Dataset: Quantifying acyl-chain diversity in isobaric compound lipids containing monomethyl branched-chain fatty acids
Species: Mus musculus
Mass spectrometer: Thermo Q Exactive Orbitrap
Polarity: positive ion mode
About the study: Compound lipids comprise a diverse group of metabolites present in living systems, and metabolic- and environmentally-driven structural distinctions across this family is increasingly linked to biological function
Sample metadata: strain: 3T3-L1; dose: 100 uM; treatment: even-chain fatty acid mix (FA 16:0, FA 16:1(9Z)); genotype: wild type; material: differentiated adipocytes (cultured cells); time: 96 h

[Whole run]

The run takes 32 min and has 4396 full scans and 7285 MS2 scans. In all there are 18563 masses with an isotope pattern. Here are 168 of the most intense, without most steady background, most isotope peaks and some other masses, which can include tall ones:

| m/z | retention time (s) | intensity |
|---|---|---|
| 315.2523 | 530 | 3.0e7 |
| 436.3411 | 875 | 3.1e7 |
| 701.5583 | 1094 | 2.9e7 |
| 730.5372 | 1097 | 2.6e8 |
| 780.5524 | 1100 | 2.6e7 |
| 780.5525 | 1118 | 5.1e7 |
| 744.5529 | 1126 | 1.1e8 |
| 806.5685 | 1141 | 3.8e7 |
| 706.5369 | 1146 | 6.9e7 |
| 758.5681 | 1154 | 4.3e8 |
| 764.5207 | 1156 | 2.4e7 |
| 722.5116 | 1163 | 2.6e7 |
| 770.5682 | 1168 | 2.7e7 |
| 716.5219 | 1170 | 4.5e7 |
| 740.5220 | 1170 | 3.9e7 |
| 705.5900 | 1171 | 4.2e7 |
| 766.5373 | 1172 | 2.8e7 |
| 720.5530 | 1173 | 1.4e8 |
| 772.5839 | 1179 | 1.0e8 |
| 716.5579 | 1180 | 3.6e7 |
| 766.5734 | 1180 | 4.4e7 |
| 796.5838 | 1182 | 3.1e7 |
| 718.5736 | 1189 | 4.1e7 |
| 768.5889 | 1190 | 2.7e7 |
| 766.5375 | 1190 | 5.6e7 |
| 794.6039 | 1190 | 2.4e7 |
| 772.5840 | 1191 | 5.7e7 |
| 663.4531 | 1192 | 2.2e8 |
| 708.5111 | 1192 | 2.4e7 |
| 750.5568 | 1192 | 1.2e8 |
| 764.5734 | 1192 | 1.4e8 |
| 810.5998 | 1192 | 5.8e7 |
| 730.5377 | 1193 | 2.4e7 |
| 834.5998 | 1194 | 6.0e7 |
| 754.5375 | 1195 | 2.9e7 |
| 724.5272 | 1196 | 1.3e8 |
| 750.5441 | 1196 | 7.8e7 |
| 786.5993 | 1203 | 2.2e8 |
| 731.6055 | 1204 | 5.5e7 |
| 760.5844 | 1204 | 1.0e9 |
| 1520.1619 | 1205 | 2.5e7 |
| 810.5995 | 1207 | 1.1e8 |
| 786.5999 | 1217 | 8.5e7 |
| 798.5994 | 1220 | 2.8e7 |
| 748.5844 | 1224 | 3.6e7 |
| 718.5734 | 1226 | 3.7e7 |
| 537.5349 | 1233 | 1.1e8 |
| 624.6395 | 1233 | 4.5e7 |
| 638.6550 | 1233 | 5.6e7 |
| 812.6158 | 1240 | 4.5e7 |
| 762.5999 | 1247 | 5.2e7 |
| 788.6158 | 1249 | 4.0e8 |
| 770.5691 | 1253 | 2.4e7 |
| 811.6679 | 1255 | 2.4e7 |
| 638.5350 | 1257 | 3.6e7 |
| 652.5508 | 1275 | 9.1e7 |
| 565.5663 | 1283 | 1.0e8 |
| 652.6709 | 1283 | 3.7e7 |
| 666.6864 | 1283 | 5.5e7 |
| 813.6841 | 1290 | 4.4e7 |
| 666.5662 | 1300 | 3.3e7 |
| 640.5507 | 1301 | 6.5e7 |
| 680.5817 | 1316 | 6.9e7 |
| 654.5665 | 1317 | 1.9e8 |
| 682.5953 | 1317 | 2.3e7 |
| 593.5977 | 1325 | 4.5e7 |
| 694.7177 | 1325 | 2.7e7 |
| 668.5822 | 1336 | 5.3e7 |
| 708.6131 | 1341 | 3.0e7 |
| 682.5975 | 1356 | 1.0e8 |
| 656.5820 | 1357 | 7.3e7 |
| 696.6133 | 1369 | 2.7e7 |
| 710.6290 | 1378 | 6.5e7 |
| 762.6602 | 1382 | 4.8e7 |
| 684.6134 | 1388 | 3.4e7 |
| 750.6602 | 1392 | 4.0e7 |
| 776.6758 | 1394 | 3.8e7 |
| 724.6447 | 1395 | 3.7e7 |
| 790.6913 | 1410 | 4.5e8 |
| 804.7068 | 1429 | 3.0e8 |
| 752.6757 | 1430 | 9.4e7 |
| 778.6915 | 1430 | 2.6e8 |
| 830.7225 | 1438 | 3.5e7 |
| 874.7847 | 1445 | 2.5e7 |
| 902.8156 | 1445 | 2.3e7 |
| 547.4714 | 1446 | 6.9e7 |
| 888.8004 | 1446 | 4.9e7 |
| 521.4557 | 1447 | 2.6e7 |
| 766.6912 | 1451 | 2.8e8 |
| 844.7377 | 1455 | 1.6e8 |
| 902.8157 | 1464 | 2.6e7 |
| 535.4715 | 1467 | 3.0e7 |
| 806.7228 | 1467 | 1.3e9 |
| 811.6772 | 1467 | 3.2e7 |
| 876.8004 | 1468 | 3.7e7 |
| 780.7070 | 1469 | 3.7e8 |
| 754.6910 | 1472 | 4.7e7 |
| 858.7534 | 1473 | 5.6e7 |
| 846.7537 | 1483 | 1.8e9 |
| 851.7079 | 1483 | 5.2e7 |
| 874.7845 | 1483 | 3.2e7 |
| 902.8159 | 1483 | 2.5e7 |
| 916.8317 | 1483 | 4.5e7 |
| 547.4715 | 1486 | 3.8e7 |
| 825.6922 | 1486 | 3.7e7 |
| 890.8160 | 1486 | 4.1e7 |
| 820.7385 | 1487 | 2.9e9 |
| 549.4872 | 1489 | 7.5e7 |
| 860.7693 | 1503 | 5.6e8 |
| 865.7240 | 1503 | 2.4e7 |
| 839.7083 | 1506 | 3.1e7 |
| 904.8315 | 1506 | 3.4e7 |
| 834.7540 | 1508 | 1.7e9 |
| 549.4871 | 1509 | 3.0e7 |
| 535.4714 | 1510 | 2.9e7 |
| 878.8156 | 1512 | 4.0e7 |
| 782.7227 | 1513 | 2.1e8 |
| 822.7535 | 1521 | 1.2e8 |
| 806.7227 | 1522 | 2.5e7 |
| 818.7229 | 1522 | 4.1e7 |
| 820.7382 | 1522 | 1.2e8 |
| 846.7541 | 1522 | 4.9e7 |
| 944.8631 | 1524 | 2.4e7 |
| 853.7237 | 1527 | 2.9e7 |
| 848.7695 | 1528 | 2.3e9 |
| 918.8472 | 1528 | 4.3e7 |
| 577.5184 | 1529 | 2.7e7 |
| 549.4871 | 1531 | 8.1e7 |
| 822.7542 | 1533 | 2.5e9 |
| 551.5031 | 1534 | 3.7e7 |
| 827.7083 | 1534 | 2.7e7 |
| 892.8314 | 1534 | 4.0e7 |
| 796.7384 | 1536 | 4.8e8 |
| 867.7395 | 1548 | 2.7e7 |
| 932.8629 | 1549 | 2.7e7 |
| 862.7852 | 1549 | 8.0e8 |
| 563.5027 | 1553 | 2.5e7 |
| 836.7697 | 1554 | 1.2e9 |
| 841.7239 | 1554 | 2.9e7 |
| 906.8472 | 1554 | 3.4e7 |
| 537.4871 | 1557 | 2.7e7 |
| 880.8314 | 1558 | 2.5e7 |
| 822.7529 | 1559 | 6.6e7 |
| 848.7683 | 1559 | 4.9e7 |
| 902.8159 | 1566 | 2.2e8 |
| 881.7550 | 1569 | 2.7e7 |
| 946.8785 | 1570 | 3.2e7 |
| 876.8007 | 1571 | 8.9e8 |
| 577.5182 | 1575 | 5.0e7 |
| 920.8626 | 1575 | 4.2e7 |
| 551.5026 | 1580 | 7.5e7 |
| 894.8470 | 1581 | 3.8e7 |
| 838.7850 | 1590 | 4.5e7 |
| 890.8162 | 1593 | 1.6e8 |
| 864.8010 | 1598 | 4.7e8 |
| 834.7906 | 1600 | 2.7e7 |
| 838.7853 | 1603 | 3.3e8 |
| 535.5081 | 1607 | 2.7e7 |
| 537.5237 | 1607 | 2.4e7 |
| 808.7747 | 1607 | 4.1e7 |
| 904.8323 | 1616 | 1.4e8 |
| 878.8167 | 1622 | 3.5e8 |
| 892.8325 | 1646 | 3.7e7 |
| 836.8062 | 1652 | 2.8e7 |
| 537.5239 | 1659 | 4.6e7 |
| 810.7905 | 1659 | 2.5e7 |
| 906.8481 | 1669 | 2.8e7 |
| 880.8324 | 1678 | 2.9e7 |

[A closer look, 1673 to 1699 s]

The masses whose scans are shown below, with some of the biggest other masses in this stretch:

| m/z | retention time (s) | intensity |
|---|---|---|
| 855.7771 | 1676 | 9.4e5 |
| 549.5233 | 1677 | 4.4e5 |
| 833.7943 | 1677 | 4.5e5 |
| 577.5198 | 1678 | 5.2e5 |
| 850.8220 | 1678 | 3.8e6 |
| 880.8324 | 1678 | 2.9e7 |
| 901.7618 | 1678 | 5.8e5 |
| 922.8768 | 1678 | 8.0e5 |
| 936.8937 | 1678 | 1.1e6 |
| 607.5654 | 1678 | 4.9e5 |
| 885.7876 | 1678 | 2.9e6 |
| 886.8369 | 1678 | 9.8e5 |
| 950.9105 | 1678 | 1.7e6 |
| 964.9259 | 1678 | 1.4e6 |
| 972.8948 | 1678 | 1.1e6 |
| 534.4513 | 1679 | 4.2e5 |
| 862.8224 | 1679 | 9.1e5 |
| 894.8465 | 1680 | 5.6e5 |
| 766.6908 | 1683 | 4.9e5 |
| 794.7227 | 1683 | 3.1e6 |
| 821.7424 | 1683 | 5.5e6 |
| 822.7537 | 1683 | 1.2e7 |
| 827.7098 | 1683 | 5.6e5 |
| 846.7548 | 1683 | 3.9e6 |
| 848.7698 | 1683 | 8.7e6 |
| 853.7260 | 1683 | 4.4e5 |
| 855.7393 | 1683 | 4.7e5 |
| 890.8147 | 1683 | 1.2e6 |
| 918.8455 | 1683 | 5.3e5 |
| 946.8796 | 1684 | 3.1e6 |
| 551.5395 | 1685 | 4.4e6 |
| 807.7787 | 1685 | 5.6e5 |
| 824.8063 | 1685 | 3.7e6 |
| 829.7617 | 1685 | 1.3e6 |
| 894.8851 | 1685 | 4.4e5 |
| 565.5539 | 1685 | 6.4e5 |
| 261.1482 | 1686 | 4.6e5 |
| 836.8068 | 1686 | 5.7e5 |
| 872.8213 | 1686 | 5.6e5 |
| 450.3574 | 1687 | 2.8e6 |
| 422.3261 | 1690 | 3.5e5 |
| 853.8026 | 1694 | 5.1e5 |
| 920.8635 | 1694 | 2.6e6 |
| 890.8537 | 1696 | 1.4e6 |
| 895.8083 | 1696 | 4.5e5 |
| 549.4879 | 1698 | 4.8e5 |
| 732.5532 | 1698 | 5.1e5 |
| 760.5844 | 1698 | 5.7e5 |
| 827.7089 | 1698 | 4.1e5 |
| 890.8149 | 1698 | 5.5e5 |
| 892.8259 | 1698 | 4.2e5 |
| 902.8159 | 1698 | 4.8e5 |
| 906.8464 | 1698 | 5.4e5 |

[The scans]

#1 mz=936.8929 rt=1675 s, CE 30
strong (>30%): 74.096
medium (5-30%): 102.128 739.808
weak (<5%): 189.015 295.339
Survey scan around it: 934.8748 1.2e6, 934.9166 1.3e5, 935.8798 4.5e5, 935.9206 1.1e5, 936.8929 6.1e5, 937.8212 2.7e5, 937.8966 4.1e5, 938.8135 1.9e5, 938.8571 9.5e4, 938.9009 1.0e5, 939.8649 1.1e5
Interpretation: Best ion formula, uncertain: C59H118NO6+. Confidence 0.60.

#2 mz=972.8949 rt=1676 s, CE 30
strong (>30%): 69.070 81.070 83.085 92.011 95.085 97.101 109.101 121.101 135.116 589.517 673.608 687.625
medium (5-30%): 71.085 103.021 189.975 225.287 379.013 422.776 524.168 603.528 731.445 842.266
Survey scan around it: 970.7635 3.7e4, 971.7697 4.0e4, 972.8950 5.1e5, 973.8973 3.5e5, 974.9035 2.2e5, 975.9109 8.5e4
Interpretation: Likely formula C62H114O6 ([M+NH4]+, ion C62H118NO6+). Confidence 0.95. Likely class: Glycerolipids.
Assigned peaks: m/z 687.625 C45H83O4+; m/z 589.517 C38H69O4+; m/z 135.116 C10H15+; m/z 121.101 C9H13+; m/z 109.101 C8H13+; m/z 97.101 C7H13+; m/z 95.085 C7H11+; m/z 83.085 C6H11+; m/z 81.070 C6H9+; m/z 71.085 C5H11+; m/z 69.070 C5H9+

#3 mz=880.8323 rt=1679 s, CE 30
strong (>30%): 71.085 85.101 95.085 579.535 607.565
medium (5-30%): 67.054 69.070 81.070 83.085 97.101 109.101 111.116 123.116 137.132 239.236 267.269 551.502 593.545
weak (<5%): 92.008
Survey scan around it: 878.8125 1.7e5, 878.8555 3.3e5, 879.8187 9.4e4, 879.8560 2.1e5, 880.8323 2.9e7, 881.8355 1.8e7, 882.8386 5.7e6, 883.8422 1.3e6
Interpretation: triacylglycerol; TG 52:0; C55H106O6; [M+NH4]+. Only the total of carbons and double bonds is known.
Assigned peaks: m/z 607.565 C39H75O4+; m/z 579.535 C37H71O4+; m/z 551.502 C35H67O4+; m/z 239.236 C16H31O+; m/z 137.132 C10H17+; m/z 123.116 C9H15+; m/z 111.116 C8H15+; m/z 109.101 C8H13+; m/z 97.101 C7H13+; m/z 95.085 C7H11+; m/z 85.101 C6H13+; m/z 83.085 C6H11+; m/z 81.070 C6H9+; m/z 71.085 C5H11+; m/z 69.070 C5H9+; m/z 67.054 C5H7+

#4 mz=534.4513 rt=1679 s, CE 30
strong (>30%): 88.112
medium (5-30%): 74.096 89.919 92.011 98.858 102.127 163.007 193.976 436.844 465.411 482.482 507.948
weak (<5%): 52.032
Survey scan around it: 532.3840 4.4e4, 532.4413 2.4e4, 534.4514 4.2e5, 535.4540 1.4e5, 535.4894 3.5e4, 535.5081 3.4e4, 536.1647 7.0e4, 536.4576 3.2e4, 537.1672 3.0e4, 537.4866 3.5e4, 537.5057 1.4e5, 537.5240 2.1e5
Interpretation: Candidate ion formulas, none certain: C33H60NO4+, score 0.70. If C33H60NO4+: fragments: 102.127 C6H16N+, 88.112 C5H14N+, 74.096 C4H12N+.

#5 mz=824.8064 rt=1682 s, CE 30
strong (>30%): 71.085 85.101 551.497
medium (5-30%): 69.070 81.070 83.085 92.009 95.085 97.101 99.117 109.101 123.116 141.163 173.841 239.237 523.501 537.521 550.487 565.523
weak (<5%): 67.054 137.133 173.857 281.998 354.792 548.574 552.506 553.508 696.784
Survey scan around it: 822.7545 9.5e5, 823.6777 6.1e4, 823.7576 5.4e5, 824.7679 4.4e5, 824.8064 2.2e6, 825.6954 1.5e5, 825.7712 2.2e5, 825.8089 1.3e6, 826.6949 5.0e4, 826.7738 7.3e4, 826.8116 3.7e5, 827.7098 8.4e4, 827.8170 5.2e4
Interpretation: Likely formula C52H102O5 ([M+NH4]+, ion C52H106NO5+). Confidence 0.91. Likely class: Glycerolipids.
Assigned peaks: m/z 548.574 C37H74NO+; m/z 537.521 C35H69O3+; m/z 239.237 C16H31O+; m/z 141.163 C10H21+; m/z 137.133 C10H17+; m/z 123.116 C9H15+; m/z 109.101 C8H13+; m/z 99.117 C7H15+; m/z 97.101 C7H13+; m/z 95.085 C7H11+; m/z 85.101 C6H13+; m/z 83.085 C6H11+; m/z 81.070 C6H9+; m/z 71.085 C5H11+; m/z 69.070 C5H9+

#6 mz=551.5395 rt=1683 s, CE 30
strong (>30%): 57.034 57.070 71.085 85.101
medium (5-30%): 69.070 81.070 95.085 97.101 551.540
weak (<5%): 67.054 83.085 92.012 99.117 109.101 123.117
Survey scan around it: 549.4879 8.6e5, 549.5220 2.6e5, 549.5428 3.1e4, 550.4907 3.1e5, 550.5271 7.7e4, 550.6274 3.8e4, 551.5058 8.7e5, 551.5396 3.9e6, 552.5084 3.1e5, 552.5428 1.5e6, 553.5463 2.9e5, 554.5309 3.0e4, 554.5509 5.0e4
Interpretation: Candidate ion formulas, none certain: C36H71O3+, score 0.88. Top candidate: [M+H]+ of C36H70O3. If C36H71O3+: fragment formulas: 109.101 C8H13+, 99.117 C7H15+, 97.101 C7H13+, 95.085 C7H11+, 85.101 C6H13+, 81.070 C6H9+, 71.085 C5H11+, 69.070 C5H9+, 57.070 C4H9+, 57.034 C3H5O+.

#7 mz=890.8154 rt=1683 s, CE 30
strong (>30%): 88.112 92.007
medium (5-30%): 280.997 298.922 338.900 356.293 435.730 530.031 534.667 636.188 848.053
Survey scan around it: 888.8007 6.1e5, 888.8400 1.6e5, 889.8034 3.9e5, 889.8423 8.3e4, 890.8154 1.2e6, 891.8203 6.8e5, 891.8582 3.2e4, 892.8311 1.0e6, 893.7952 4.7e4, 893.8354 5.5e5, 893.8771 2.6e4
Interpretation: Ion formula C56H108NO6+; adduct and structure open. Much of the strong signal is not assigned to this ion.

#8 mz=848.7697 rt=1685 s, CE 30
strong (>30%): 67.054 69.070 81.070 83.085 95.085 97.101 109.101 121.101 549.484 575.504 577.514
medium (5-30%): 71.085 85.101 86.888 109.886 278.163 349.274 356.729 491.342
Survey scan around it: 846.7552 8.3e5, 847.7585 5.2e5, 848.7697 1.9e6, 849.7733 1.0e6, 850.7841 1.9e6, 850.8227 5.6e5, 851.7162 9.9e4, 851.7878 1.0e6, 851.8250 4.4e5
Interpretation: Level 3: TG 50:2 | C53H98O6 | [M+NH4]+.
Assigned peaks: m/z 575.504 C37H67O4+; m/z 349.274 C22H37O3+; m/z 121.101 C9H13+; m/z 109.101 C8H13+; m/z 97.101 C7H13+; m/z 95.085 C7H11+; m/z 85.101 C6H13+; m/z 83.085 C6H11+; m/z 81.070 C6H9+; m/z 71.085 C5H11+; m/z 69.070 C5H9+; m/z 67.054 C5H7+

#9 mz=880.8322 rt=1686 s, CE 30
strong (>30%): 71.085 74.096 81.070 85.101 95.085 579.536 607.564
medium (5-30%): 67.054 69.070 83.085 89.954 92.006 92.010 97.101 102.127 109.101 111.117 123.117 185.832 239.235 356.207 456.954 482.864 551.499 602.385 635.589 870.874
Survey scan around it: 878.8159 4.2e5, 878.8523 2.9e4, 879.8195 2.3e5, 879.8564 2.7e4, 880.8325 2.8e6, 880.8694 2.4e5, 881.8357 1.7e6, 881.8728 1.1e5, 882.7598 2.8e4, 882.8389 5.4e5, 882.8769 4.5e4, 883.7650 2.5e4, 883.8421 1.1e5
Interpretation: Ion formula C55H110NO6+; adduct and structure open. Confidence 1.00. Likely class: Glycerolipids.
Assigned peaks: m/z 607.564 C39H75O4+; m/z 123.117 C9H15+; m/z 111.117 C8H15+; m/z 109.101 C8H13+; m/z 97.101 C7H13+; m/z 95.085 C7H11+; m/z 85.101 C6H13+; m/z 83.085 C6H11+; m/z 81.070 C6H9+; m/z 71.085 C5H11+; m/z 69.070 C5H9+; m/z 67.054 C5H7+

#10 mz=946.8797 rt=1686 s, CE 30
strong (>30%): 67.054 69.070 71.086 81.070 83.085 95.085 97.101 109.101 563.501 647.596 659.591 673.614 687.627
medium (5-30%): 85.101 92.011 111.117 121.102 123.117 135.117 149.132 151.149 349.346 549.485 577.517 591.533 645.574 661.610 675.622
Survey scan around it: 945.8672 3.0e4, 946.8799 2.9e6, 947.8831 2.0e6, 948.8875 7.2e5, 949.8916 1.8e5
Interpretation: triacylglycerol; TG 57:2; C60H112O6; [M+NH4]+. Only the total of carbons and double bonds is known.
Assigned peaks: m/z 687.627 C45H83O4+; m/z 661.610 C43H81O4+; m/z 647.596 C42H79O4+; m/z 591.533 C38H71O4+; m/z 577.517 C37H69O4+; m/z 563.501 C36H67O4+; m/z 549.485 C35H65O4+; m/z 349.346 C24H45O+; m/z 151.149 C11H19+; m/z 149.132 C11H17+; m/z 135.117 C10H15+; m/z 123.117 C9H15+; m/z 121.102 C9H13+; m/z 111.117 C8H15+; m/z 109.101 C8H13+; m/z 97.101 C7H13+; m/z 95.085 C7H11+; m/z 85.101 C6H13+; m/z 83.085 C6H11+; m/z 81.070 C6H9+; m/z 71.086 C5H11+; m/z 69.070 C5H9+; m/z 67.054 C5H7+

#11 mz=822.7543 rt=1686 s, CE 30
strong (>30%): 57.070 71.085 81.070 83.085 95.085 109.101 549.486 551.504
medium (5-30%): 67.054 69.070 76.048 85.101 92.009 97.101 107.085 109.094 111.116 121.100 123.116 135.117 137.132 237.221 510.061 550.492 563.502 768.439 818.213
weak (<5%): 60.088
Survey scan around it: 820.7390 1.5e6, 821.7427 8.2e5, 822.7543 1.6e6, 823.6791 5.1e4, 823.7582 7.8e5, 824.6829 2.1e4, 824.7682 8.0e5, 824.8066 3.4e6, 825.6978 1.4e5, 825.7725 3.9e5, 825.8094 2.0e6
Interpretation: [M+NH4]+ of TG 48:1, C51H96O6 (rule-based lipid annotation).
Assigned peaks: m/z 563.502 C36H67O4+; m/z 551.504 C35H67O4+; m/z 549.486 C35H65O4+; m/z 237.221 C16H29O+; m/z 137.132 C10H17+; m/z 135.117 C10H15+; m/z 123.116 C9H15+; m/z 121.100 C9H13+; m/z 111.116 C8H15+; m/z 109.101 C8H13+; m/z 107.085 C8H11+; m/z 97.101 C7H13+; m/z 95.085 C7H11+; m/z 85.101 C6H13+; m/z 83.085 C6H11+; m/z 81.070 C6H9+; m/z 71.085 C5H11+; m/z 69.070 C5H9+; m/z 67.054 C5H7+; m/z 57.070 C4H9+

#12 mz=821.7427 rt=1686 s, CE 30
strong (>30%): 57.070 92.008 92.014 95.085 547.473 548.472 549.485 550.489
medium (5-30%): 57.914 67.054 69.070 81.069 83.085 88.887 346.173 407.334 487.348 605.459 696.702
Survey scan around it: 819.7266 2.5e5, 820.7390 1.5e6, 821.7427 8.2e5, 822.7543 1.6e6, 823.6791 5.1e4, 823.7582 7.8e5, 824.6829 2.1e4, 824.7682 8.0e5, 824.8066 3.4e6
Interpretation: Ion formula C51H98NO6+; adduct and structure open. What was isolated is the M+1 isotope of that ion.

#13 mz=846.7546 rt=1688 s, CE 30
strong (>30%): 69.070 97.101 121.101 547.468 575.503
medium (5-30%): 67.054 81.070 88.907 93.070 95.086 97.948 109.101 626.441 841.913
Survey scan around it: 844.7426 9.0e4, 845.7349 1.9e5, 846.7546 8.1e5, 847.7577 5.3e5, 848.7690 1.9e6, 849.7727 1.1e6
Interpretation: Likely formula C53H96O6 ([M+NH4]+, ion C53H100NO6+). Confidence 1.00. Likely class: Glycerolipids.
Assigned peaks: m/z 575.503 C37H67O4+; m/z 121.101 C9H13+; m/z 109.101 C8H13+; m/z 97.101 C7H13+; m/z 95.086 C7H11+; m/z 93.070 C7H9+; m/z 81.070 C6H9+; m/z 69.070 C5H9+; m/z 67.054 C5H7+

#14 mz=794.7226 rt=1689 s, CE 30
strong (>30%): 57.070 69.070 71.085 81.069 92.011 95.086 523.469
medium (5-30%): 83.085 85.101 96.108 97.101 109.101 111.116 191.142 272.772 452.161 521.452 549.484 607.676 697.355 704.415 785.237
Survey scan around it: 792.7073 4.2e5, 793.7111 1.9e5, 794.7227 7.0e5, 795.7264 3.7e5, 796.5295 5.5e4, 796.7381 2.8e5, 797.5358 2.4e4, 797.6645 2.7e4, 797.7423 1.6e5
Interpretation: Lipid: TG 46:1 (C49H92O6, [M+NH4]+).
Assigned peaks: m/z 191.142 C13H19O+; m/z 111.116 C8H15+; m/z 109.101 C8H13+; m/z 97.101 C7H13+; m/z 95.086 C7H11+; m/z 85.101 C6H13+; m/z 83.085 C6H11+; m/z 81.069 C6H9+; m/z 71.085 C5H11+; m/z 69.070 C5H9+; m/z 57.070 C4H9+

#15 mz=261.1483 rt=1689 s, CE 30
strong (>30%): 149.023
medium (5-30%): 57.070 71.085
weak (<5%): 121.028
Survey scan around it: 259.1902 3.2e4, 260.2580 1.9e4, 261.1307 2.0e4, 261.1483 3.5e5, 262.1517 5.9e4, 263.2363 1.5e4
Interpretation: Ion formula C16H21O3+; adduct and structure open. Confidence 1.00. Likely class: Benzene and substituted derivatives.
Assigned peaks: m/z 149.023 C8H5O3+; m/z 71.085 C5H11+; m/z 57.070 C4H9+

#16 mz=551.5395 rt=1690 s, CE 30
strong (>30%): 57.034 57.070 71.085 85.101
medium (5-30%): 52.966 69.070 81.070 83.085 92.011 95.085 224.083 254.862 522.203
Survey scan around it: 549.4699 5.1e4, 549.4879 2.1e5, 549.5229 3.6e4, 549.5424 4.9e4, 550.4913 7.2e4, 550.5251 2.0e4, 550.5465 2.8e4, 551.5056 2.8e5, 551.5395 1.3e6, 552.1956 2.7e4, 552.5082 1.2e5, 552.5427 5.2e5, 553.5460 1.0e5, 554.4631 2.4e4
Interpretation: Ion C36H71O3+; neutral C36H70O3, RDBE 2; structure open.
Assigned peaks: m/z 95.085 C7H11+; m/z 85.101 C6H13+; m/z 83.085 C6H11+; m/z 81.070 C6H9+; m/z 71.085 C5H11+; m/z 69.070 C5H9+; m/z 57.070 C4H9+; m/z 57.034 C3H5O+

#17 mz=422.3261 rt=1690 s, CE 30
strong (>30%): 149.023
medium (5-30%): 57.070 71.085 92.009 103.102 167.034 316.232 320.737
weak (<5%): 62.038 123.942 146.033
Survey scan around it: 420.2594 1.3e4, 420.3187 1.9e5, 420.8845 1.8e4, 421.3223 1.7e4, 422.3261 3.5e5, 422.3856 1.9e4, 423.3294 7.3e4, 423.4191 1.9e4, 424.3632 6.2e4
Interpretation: Likely formula C25H40O4 ([M+NH4]+, ion C25H44NO4+). Confidence 0.92. Likely class: Benzene and substituted derivatives.
Assigned peaks: m/z 167.034 C8H7O4+; m/z 149.023 C8H5O3+; m/z 71.085 C5H11+; m/z 57.070 C4H9+

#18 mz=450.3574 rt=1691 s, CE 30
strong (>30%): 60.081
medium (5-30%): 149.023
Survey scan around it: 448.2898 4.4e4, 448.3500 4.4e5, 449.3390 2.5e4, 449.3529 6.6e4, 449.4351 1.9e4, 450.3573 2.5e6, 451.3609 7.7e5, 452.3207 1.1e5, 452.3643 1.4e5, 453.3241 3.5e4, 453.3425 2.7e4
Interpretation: Best ion formula, uncertain: C27H48NO4+. Confidence 0.56.
Assigned peaks: m/z 149.023 C8H5O3+; m/z 60.081 C3H10N+

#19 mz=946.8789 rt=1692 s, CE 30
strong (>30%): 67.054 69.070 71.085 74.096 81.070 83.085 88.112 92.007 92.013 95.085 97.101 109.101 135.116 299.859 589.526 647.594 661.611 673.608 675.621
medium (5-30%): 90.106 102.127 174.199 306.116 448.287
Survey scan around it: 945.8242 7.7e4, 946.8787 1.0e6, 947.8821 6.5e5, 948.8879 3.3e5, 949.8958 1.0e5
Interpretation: Ion formula C60H116NO6+; adduct and structure open. Confidence 0.99. Likely class: Glycerolipids.
Assigned peaks: m/z 661.611 C43H81O4+; m/z 647.594 C42H79O4+; m/z 135.116 C10H15+; m/z 109.101 C8H13+; m/z 97.101 C7H13+; m/z 95.085 C7H11+; m/z 83.085 C6H11+; m/z 81.070 C6H9+; m/z 71.085 C5H11+; m/z 69.070 C5H9+; m/z 67.054 C5H7+

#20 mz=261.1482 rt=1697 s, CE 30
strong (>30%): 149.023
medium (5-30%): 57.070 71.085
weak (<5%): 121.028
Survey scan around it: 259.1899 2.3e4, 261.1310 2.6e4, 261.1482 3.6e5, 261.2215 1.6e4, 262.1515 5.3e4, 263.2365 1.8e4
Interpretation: Ion formula C16H21O3+; adduct and structure open. Confidence 1.00. Likely class: Benzene and substituted derivatives.
Assigned peaks: m/z 149.023 C8H5O3+; m/z 121.028 C7H5O2+; m/z 71.085 C5H11+; m/z 57.070 C4H9+

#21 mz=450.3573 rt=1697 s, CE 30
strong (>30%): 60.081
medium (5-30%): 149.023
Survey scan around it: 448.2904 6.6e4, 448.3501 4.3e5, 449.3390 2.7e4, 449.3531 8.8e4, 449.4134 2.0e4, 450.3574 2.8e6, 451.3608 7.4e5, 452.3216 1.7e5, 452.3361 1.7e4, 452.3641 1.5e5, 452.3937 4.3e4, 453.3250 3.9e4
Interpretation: Ion formula C27H48NO4+; adduct and structure open. Confidence 0.97.
Assigned peaks: m/z 149.023 C8H5O3+; m/z 60.081 C3H10N+

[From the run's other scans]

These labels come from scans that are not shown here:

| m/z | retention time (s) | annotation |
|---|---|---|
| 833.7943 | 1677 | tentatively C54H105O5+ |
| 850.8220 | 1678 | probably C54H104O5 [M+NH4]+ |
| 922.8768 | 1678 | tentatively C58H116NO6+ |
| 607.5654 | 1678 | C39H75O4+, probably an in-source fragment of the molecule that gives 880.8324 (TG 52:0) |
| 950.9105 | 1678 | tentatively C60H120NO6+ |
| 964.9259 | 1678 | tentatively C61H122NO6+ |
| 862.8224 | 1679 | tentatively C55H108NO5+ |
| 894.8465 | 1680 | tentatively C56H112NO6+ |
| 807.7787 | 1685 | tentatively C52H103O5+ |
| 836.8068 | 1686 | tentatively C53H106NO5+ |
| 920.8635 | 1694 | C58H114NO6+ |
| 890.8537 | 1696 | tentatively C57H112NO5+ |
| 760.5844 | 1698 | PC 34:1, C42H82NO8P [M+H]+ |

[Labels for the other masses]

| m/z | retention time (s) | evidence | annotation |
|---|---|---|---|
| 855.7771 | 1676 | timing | probably [M+Na]+ of the molecule that gives 850.8220 (C54H104O5) |
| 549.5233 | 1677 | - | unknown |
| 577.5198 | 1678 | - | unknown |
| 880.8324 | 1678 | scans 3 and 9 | TG 52:0, C55H106O6 [M+NH4]+ |
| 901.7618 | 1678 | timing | probably [M+K]+ of the molecule that gives 880.8324 (TG 52:0) |
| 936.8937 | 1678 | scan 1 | tentatively C59H118NO6+ |
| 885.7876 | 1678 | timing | probably [M+Na]+ of the molecule that gives 880.8324 (TG 52:0) |
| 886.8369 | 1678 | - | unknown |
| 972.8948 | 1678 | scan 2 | probably C62H114O6 [M+NH4]+ |
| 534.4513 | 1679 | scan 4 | unknown |
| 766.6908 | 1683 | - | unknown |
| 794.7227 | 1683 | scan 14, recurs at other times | TG 46:1, C49H92O6 [M+NH4]+ (perhaps background, or a peak's tail) |
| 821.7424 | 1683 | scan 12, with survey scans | probably an isotope peak of 820.7388 |
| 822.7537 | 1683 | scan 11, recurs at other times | TG 48:1, C51H96O6 [M+NH4]+ (perhaps background, or a peak's tail) |
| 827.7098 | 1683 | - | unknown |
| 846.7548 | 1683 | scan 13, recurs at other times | probably C53H96O6 [M+NH4]+ (perhaps background, or a peak's tail) |
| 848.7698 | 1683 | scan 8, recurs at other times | TG 50:2, C53H98O6 [M+NH4]+ (perhaps background, or a peak's tail) |
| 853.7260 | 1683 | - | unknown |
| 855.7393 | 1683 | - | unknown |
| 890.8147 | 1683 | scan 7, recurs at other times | probably C56H108NO6+ (the spectrum may be mixed) (perhaps background, or a peak's tail) |
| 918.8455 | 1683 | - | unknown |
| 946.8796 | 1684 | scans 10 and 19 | TG 57:2, C60H112O6 [M+NH4]+ |
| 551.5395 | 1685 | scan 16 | C36H71O3+ |
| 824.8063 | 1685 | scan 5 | probably C52H102O5 [M+NH4]+ |
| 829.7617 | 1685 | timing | probably [M+Na]+ of the molecule that gives 824.8063 (C52H102O5) |
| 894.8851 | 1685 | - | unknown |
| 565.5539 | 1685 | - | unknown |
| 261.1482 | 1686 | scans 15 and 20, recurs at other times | C16H21O3+ (perhaps background, or a peak's tail) |
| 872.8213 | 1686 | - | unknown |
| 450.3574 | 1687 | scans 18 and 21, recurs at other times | tentatively C27H48NO4+ (perhaps background, or a peak's tail) |
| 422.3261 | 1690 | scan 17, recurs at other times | probably C25H40O4 [M+NH4]+ (perhaps background, or a peak's tail) |
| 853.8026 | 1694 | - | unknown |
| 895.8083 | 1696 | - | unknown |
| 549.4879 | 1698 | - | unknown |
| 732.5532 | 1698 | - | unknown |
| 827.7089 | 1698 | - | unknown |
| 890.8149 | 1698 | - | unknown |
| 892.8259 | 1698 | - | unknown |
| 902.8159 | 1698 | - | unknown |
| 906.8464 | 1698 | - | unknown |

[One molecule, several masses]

- At 1678 s, 4 masses probably come from one molecule, TG 52:0 (C55H106O6): 880.8324 [M+NH4]+, 885.7876 [M+Na]+, 901.7618 [M+K]+ and 607.5654 fragment.
- At 1678 s, 2 masses probably come from one molecule, C54H104O5: 850.8220 [M+NH4]+ and 855.7771 [M+Na]+.
- At 1685 s, 2 masses probably come from one molecule, C52H102O5: 824.8063 [M+NH4]+ and 829.7617 [M+Na]+.